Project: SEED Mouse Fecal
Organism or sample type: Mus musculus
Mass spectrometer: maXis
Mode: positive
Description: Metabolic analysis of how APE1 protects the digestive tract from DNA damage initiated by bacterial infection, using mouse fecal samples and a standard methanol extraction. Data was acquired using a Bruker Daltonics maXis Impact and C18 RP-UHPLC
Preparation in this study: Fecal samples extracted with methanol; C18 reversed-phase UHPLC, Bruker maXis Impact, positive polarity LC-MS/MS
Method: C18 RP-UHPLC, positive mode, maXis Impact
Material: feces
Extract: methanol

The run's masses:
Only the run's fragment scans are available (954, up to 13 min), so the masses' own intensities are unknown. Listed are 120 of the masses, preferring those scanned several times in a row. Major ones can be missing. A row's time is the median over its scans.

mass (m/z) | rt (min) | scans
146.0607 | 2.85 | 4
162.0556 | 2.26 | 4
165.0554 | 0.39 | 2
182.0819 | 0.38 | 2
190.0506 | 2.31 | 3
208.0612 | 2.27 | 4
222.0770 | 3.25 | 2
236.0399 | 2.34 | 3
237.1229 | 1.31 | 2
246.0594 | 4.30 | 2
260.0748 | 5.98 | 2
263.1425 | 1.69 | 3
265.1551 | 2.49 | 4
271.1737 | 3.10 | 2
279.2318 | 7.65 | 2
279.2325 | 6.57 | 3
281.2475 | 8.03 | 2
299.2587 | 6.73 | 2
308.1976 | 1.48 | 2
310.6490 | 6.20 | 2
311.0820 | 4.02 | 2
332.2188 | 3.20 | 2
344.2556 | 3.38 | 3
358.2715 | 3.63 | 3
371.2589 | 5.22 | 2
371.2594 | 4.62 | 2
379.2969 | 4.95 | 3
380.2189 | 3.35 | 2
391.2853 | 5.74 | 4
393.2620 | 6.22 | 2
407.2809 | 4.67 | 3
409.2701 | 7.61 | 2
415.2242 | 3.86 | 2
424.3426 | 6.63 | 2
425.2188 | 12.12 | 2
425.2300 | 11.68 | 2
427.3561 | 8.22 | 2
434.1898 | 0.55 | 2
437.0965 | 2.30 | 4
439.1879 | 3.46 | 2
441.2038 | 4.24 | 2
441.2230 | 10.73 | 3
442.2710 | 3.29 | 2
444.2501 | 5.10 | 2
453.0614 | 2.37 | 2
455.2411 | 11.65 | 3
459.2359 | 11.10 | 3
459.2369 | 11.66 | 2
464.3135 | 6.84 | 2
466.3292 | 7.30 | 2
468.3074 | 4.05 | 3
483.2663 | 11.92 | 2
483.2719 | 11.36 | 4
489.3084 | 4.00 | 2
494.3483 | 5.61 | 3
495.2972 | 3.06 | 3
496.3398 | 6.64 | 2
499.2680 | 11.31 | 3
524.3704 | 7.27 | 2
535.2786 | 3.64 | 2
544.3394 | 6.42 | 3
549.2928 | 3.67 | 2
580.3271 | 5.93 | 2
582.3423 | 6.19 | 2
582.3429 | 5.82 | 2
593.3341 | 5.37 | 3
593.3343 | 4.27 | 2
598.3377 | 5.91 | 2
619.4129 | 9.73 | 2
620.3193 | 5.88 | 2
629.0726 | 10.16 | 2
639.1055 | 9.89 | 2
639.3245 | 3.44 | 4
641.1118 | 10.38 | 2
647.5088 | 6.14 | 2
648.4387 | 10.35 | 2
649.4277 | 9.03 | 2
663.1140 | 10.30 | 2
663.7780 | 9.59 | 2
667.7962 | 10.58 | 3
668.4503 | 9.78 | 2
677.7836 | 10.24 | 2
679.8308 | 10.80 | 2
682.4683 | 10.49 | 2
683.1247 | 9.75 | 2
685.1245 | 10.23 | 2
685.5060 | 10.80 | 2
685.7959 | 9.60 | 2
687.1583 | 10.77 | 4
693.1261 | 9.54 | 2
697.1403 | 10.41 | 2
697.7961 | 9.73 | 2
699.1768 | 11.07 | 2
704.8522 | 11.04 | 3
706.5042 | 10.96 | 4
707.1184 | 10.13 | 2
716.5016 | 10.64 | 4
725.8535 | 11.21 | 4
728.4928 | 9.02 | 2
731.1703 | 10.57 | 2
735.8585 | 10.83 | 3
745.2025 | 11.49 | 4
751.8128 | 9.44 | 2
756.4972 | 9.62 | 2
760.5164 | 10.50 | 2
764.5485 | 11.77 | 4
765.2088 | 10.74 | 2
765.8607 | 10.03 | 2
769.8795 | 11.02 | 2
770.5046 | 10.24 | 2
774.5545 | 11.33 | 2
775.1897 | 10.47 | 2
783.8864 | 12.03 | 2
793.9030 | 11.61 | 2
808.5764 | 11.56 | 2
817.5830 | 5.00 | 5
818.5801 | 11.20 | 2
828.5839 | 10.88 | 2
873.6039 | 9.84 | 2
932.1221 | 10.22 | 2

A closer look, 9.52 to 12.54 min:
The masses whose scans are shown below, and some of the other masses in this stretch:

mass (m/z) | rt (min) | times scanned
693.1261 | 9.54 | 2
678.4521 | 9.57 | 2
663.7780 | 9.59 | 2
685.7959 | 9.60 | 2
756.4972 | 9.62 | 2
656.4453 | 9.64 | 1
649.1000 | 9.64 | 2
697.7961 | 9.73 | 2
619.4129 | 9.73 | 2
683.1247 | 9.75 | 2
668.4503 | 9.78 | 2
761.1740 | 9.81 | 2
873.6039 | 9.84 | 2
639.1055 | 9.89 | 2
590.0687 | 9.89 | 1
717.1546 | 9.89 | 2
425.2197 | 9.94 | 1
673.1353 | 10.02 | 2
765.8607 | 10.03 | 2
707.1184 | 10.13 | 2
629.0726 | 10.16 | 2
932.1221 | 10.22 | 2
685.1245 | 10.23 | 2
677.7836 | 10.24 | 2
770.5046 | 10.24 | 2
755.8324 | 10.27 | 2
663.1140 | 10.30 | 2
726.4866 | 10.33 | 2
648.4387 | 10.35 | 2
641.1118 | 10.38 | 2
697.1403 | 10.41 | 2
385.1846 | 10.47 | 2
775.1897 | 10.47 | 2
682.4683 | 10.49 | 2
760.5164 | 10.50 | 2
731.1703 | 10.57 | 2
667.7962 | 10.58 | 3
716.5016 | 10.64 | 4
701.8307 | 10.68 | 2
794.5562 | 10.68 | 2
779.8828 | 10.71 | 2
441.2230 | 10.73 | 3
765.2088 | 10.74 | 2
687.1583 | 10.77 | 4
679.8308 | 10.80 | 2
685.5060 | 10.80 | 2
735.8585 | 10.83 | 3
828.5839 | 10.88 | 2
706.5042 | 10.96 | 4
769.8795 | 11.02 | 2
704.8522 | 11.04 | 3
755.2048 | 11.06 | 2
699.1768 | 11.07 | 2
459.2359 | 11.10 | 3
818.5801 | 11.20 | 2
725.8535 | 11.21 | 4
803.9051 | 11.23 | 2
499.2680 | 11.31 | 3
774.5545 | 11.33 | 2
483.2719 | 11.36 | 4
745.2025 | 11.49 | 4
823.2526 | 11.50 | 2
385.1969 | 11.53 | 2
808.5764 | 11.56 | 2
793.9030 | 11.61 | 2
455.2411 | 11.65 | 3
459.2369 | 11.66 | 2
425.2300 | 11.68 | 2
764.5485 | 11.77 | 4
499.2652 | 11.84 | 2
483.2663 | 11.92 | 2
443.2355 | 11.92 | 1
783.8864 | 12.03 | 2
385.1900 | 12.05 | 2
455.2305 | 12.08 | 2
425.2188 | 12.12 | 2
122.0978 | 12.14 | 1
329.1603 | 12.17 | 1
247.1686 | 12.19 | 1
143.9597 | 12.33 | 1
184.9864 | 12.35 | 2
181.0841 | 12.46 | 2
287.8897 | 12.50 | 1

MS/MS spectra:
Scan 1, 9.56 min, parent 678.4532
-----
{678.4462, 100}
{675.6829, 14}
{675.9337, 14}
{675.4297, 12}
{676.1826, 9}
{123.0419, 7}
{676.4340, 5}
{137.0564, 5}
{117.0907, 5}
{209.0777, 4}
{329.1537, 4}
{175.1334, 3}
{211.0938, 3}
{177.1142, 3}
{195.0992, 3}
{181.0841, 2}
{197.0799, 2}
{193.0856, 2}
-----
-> No confident formula. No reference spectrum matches.

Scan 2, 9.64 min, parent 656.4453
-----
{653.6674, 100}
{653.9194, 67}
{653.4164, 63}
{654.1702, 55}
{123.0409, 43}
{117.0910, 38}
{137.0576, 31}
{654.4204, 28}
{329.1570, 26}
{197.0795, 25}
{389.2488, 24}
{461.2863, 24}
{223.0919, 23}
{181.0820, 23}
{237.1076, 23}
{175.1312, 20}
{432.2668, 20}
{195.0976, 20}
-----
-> No confident formula. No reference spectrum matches.

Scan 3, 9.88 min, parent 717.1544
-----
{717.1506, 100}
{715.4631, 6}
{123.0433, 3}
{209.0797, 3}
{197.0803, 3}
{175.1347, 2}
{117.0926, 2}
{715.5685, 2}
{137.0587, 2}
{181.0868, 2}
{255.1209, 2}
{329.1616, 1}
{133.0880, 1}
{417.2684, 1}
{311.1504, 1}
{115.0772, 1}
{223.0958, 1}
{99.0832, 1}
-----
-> Small ions: 117.0926 C6H13O2+, 115.0772 C6H11O2+. No confident formula. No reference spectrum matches.

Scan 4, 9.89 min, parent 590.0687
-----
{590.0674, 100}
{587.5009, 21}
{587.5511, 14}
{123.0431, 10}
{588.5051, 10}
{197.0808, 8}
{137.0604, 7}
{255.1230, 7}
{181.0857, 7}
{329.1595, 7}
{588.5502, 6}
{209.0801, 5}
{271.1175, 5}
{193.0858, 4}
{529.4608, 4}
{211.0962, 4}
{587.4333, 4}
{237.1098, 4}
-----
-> Reads as inorganic or metal-containing ion. This scan alone may not settle the call.

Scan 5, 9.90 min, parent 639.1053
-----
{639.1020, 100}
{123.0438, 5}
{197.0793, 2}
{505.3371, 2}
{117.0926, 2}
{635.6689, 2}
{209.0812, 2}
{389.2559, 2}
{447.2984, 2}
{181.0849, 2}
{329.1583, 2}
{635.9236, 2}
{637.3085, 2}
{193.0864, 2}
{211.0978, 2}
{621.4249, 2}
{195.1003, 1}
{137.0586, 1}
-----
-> Small ions: 117.0926 C6H13O2+. No confident formula. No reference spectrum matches.

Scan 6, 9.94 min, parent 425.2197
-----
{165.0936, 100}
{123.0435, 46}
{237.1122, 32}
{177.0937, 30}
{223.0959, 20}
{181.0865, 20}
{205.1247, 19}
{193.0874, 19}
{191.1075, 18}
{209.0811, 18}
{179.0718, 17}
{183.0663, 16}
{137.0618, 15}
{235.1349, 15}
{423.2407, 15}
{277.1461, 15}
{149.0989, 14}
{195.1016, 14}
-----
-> No confident formula. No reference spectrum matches.

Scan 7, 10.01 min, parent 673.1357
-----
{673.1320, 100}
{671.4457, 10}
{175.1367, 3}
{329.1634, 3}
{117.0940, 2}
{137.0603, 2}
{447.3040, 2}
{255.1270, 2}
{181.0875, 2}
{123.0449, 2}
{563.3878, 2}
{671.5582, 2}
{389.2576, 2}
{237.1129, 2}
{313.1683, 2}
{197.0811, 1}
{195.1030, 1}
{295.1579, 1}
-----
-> No confident formula. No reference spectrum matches.

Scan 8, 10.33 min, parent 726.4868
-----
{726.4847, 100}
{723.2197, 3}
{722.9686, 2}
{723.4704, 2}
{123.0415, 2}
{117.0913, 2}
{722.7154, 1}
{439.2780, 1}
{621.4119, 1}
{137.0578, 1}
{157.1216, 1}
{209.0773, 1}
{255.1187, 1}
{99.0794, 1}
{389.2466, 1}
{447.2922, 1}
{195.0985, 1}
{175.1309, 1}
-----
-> No confident formula. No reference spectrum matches.

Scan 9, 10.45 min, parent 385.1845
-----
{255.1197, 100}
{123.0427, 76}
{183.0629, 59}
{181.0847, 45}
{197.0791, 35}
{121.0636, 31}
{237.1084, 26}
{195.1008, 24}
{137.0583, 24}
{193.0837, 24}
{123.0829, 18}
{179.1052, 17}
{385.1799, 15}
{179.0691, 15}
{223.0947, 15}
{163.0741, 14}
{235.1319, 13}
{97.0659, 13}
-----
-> Tentative composition C17H30NaO8+.
Peak assignments: 97.0659 C6H9O+; 121.0636 C6H10NaO+; 123.0427 C5H8NaO2+; 137.0583 C6H10NaO2+; 163.0741 C8H12NaO2+; 179.0691 C8H12NaO3+; 179.1052 C9H16NaO2+; 181.0847 C8H14NaO3+; 183.0629 C7H12NaO4+; 193.0837 C9H14NaO3+; 195.1008 C9H16NaO3+; 197.0791 C8H14NaO4+; 223.0947 C10H16NaO4+; 235.1319 C12H20NaO3+; 255.1197 C11H20NaO5+

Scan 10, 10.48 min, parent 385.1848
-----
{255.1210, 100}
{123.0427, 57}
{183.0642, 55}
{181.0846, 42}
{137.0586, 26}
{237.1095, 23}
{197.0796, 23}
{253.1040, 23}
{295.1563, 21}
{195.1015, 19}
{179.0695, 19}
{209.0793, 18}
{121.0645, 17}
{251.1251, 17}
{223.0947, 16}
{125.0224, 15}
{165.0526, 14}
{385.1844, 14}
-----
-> Tentative composition C17H30NaO8+.
Peak assignments: 121.0645 C8H9O+; 123.0427 C5H8NaO2+; 125.0224 C4H6NaO3+; 137.0586 C6H10NaO2+; 165.0526 C7H10NaO3+; 179.0695 C8H12NaO3+; 181.0846 C8H14NaO3+; 183.0642 C7H12NaO4+; 197.0796 C8H14NaO4+; 209.0793 C9H14NaO4+; 223.0947 C10H16NaO4+; 237.1095 C11H18NaO4+; 251.1251 C12H20NaO4+; 253.1040 C11H18NaO5+; 255.1210 C11H20NaO5+; 295.1563 C16H23O5+; 385.1844 precursor

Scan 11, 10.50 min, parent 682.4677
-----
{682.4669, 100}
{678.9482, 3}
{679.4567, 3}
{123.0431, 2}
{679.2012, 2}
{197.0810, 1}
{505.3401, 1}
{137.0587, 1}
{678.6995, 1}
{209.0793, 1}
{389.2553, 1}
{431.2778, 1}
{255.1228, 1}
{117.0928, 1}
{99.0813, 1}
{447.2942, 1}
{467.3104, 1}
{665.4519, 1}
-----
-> Small ions: 117.0928 C6H13O2+. No confident formula. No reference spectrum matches.

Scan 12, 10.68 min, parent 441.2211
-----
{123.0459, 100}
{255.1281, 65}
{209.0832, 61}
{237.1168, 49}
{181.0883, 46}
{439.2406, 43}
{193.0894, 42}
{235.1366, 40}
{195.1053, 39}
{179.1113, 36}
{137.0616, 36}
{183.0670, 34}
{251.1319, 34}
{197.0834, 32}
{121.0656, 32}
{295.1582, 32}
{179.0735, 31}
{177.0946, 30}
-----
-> Small ions: 123.0459 C7H7O2+. Formula candidates: C25H33N2O3S+ 0.11. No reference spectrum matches.

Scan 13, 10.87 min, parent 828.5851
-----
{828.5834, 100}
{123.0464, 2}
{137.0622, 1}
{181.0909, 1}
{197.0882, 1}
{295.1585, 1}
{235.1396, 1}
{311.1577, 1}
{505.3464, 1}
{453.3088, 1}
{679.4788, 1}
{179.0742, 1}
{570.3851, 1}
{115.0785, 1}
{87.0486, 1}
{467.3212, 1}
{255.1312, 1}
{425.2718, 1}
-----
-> No confident formula. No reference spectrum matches.

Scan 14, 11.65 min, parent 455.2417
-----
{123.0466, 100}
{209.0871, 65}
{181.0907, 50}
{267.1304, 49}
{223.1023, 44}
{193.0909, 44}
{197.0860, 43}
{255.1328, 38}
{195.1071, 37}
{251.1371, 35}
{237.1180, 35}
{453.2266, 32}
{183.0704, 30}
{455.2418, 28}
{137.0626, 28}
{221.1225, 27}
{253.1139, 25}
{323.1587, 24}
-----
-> Tentative composition C27H35O6+. This spectrum alone may not be enough to confirm it. Some main peaks are unassigned, so the spectrum may be mixed.

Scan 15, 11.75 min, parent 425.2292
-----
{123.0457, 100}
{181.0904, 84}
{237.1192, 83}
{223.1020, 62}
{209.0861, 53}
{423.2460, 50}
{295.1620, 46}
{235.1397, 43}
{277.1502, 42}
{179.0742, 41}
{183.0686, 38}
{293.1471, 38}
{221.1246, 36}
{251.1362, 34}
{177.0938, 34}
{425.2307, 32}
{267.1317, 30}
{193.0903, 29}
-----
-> Small ions: 123.0457 C7H7O2+. No confident formula. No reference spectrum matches.

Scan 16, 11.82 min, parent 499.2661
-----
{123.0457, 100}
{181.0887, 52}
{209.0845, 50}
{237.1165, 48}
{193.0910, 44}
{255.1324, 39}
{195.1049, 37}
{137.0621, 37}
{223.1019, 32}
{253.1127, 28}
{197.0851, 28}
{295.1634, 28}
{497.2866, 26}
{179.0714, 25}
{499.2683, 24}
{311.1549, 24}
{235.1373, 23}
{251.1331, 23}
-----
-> Small ions: 123.0457 C7H7O2+. No confident formula. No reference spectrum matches.

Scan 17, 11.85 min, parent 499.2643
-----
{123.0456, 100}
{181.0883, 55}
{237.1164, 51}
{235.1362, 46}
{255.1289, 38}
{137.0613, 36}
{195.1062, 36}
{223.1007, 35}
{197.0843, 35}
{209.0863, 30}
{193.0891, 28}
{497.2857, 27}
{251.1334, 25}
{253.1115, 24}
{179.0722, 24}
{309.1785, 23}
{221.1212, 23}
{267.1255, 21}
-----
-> Small ions: 123.0456 C7H7O2+. No confident formula. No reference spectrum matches.

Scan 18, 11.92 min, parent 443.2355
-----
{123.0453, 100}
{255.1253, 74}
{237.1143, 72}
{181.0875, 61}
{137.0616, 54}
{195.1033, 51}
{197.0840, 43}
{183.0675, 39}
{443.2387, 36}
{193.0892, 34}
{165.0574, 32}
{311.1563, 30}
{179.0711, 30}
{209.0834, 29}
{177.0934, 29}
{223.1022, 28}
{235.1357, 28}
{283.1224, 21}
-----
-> Formula candidates: C28H31N2O3+ 0.10. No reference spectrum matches.

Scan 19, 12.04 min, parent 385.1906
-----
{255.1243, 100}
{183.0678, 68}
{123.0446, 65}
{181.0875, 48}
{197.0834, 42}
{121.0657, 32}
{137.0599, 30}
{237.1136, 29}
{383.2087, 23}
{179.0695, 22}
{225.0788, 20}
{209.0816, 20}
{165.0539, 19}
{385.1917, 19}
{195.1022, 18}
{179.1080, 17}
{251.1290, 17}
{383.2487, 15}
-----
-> Likely calcium adduct ion: CaC17H33N2O3S+.

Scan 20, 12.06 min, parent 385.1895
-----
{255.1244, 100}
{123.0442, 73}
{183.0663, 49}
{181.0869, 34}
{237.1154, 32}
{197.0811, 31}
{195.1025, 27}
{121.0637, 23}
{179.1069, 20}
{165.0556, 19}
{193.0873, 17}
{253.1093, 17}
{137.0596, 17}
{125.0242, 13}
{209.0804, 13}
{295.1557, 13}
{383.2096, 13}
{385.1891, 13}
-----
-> Likely calcium adduct ion: CaC17H33N2O3S+.

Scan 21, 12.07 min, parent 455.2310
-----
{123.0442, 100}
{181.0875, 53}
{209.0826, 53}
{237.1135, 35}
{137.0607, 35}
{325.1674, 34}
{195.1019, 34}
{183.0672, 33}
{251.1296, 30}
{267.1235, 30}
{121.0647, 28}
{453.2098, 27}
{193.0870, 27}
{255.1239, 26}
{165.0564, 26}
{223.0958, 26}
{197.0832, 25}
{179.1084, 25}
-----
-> Formula candidates: C23H35O9+ 0.21. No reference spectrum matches.

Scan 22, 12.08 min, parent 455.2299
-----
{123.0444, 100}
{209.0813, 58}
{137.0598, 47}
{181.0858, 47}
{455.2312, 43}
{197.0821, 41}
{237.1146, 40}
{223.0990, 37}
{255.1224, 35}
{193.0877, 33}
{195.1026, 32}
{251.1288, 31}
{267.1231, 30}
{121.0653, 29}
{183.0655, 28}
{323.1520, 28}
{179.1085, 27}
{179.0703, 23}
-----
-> Tentative composition C21H36NaO9+. This scan alone may not settle the call.
Peak assignments: 121.0653 C8H9O+; 123.0444 C7H7O2+; 137.0598 C8H9O2+; 179.1085 C11H15O2+; 183.0655 C9H11O4+; 193.0877 C11H13O3+; 195.1026 C11H15O3+; 197.0821 C10H13O4+; 223.0990 C12H15O4+; 237.1146 C13H17O4+; 455.2312 precursor

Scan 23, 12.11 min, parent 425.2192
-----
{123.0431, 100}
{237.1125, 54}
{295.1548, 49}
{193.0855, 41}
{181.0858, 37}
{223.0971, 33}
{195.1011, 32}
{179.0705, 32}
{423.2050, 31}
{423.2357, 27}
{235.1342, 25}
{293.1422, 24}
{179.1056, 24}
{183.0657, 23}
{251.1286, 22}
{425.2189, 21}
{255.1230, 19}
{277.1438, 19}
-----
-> Tentative composition C20H34NaO8+. This scan alone may not settle the call.
Peak assignments: 123.0431 C5H8NaO2+; 179.0705 C10H11O3+; 179.1056 C9H16NaO2+; 183.0657 C9H11O4+; 235.1342 C14H19O3+; 277.1438 C14H22NaO4+; 425.2189 precursor

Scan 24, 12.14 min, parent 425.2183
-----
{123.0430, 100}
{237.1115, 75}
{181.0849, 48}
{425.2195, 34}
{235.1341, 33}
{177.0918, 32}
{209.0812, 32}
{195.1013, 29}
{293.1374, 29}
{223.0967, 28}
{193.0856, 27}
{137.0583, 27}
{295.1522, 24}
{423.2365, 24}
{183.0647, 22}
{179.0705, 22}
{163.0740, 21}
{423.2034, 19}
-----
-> Tentative composition C20H34NaO8+. This scan alone may not settle the call.
Peak assignments: 123.0430 C5H8NaO2+; 137.0583 C6H10NaO2+; 163.0740 C8H12NaO2+; 177.0918 C11H13O2+; 179.0705 C10H11O3+; 181.0849 C8H14NaO3+; 235.1341 C14H19O3+; 293.1374 C14H22NaO5+; 295.1522 C14H24NaO5+; 425.2195 precursor

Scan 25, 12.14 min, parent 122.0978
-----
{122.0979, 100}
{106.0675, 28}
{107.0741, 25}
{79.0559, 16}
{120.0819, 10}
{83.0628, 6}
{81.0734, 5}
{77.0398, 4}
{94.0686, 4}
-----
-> Likely formula C8H11N ([M+H]+, ion C8H12N+).

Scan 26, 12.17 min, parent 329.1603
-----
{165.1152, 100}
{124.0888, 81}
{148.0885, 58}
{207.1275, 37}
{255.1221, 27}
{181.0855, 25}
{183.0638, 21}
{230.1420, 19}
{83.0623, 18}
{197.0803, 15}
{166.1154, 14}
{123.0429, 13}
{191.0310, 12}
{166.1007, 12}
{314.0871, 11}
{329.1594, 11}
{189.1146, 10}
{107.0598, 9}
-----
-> Tentative composition C16H25O7+. This spectrum alone may not be enough to confirm it.

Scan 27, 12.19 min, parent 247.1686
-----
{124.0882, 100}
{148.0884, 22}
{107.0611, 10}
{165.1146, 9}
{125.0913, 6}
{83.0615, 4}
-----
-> Tentative composition C12H19N6+.
Peak assignments: 107.0611 C6H7N2+; 124.0882 C6H10N3+; 148.0884 C8H10N3+ (C4H9N3 lost); 165.1146 C8H13N4+ (C4H6N2 lost)

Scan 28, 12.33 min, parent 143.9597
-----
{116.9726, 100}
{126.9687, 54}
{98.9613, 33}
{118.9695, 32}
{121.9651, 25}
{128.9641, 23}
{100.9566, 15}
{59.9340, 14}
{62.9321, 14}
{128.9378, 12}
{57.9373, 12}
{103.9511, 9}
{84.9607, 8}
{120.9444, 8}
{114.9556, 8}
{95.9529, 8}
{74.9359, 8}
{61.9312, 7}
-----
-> Reads as inorganic or metal-containing ion.

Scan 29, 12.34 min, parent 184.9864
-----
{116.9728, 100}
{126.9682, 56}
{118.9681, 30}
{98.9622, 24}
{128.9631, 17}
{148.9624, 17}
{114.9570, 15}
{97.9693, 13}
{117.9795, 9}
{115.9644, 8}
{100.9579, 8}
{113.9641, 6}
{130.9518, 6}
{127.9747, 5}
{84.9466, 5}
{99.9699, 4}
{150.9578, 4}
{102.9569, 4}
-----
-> Reads as inorganic or metal-containing ion.

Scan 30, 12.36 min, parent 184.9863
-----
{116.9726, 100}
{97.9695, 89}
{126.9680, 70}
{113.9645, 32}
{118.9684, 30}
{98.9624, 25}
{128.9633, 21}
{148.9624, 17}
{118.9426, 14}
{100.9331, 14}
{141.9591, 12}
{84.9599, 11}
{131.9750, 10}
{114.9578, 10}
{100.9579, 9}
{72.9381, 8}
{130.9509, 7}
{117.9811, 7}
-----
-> Reads as inorganic or metal-containing ion.

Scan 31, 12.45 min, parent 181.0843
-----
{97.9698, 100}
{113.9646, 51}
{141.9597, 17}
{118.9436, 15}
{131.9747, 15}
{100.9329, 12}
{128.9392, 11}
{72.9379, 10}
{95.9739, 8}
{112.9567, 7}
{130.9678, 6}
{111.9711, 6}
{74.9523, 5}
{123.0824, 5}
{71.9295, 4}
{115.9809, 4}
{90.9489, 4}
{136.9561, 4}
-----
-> Reads as inorganic or metal-containing ion.

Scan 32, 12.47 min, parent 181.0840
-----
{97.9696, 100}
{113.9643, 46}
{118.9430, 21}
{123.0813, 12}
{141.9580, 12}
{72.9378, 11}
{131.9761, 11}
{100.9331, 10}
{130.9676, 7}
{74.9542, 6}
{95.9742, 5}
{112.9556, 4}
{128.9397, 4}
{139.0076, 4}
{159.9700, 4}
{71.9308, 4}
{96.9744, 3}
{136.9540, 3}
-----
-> Reads as inorganic or metal-containing ion.

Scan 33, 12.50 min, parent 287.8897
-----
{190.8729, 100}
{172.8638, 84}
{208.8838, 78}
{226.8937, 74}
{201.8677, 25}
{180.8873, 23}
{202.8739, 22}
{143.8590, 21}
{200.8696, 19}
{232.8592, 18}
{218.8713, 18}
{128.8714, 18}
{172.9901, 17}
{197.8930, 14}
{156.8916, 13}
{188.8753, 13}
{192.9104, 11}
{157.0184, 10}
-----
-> Reads as inorganic or metal-containing ion.

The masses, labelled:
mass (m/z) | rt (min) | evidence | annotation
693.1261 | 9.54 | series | probably a PEG-type polymer or detergent, one of a series 44.026 Da apart in neutral mass
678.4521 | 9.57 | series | probably a PEG-type polymer or detergent, one of a series 44.026 Da apart in neutral mass
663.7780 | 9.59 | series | probably a PEG-type polymer or detergent, one of a series 44.026 Da apart in neutral mass
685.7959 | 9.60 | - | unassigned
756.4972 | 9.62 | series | probably a PEG-type polymer or detergent, one of a series 44.026 Da apart in neutral mass
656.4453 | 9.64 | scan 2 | unassigned
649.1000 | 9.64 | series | probably a PEG-type polymer or detergent, one of a series 44.026 Da apart in neutral mass
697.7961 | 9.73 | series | probably a PEG-type polymer or detergent, one of a series 44.026 Da apart in neutral mass
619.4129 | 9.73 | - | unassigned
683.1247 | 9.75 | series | probably a PEG-type polymer or detergent, one of a series 44.026 Da apart in neutral mass
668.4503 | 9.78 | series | probably a PEG-type polymer or detergent, one of a series 44.026 Da apart in neutral mass
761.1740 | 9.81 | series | probably a PEG-type polymer or detergent, one of a series 44.026 Da apart in neutral mass
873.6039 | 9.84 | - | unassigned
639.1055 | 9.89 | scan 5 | unassigned
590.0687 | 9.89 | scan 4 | probably an inorganic or metal-containing ion
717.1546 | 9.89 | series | probably a PEG-type polymer or detergent, one of a series 44.026 Da apart in neutral mass
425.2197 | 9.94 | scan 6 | unassigned
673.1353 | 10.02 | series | probably a PEG-type polymer or detergent, one of a series 44.026 Da apart in neutral mass
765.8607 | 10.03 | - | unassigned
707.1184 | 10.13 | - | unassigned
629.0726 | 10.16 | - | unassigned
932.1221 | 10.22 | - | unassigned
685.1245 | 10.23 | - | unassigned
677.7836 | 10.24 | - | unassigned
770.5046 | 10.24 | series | probably a PEG-type polymer or detergent, one of a series 44.026 Da apart in neutral mass
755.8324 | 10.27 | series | probably a PEG-type polymer or detergent, one of a series 44.026 Da apart in neutral mass
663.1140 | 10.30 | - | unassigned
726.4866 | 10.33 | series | probably a PEG-type polymer or detergent, one of a series 44.026 Da apart in neutral mass
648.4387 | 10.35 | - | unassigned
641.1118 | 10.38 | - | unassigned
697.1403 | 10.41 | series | probably a PEG-type polymer or detergent, one of a series 44.026 Da apart in neutral mass
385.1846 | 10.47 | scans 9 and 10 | tentatively C17H30NaO8+
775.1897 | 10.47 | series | probably a PEG-type polymer or detergent, one of a series 44.026 Da apart in neutral mass
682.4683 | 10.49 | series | probably a PEG-type polymer or detergent, one of a series 44.026 Da apart in neutral mass
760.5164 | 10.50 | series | probably a PEG-type polymer or detergent, one of a series 44.026 Da apart in neutral mass
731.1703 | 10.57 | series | probably a PEG-type polymer or detergent, one of a series 44.026 Da apart in neutral mass
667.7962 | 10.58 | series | probably a PEG-type polymer or detergent, one of a series 44.026 Da apart in neutral mass
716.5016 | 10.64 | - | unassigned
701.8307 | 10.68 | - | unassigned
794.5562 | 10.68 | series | probably a PEG-type polymer or detergent, one of a series 44.026 Da apart in neutral mass
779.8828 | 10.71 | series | probably a PEG-type polymer or detergent, one of a series 44.026 Da apart in neutral mass
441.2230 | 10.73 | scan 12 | unassigned
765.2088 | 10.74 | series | probably a PEG-type polymer or detergent, one of a series 44.026 Da apart in neutral mass
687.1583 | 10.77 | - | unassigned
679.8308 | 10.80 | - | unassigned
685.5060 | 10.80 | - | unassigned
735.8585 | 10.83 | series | probably a PEG-type polymer or detergent, one of a series 44.026 Da apart in neutral mass
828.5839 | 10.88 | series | probably a PEG-type polymer or detergent, one of a series 44.026 Da apart in neutral mass
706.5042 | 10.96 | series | probably a PEG-type polymer or detergent, one of a series 44.026 Da apart in neutral mass
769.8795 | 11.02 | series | probably a PEG-type polymer or detergent, one of a series 44.026 Da apart in neutral mass
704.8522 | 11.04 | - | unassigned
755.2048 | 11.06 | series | probably a PEG-type polymer or detergent, one of a series 44.026 Da apart in neutral mass
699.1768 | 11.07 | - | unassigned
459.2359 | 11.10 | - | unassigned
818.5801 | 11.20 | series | probably a PEG-type polymer or detergent, one of a series 44.026 Da apart in neutral mass
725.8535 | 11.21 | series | probably a PEG-type polymer or detergent, one of a series 44.026 Da apart in neutral mass
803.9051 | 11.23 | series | probably a PEG-type polymer or detergent, one of a series 44.026 Da apart in neutral mass
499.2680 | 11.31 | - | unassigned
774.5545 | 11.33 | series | probably a PEG-type polymer or detergent, one of a series 44.026 Da apart in neutral mass
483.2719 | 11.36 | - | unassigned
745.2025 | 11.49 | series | probably a PEG-type polymer or detergent, one of a series 44.026 Da apart in neutral mass
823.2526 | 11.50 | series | probably a PEG-type polymer or detergent, one of a series 44.026 Da apart in neutral mass
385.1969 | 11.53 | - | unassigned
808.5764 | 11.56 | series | probably a PEG-type polymer or detergent, one of a series 44.026 Da apart in neutral mass
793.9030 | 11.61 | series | probably a PEG-type polymer or detergent, one of a series 44.026 Da apart in neutral mass
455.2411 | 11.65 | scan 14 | tentatively C27H35O6+ (the spectrum may be mixed)
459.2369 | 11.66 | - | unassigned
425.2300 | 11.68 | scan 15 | unassigned
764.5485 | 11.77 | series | probably a PEG-type polymer or detergent, one of a series 44.026 Da apart in neutral mass
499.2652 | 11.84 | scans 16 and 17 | unassigned
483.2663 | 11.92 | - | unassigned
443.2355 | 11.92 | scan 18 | unassigned
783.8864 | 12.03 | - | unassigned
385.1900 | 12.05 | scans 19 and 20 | probably a calcium adduct ion
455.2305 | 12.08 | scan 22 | tentatively C21H36NaO9+
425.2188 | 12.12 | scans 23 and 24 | tentatively C20H34NaO8+
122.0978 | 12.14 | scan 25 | probably C8H11N [M+H]+
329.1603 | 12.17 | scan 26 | tentatively C16H25O7+
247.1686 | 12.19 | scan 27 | tentatively C12H19N6+
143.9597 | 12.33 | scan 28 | probably an inorganic or metal-containing ion
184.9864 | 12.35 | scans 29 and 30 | probably an inorganic or metal-containing ion
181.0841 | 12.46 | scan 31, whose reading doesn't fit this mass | unassigned
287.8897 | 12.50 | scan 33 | probably an inorganic or metal-containing ion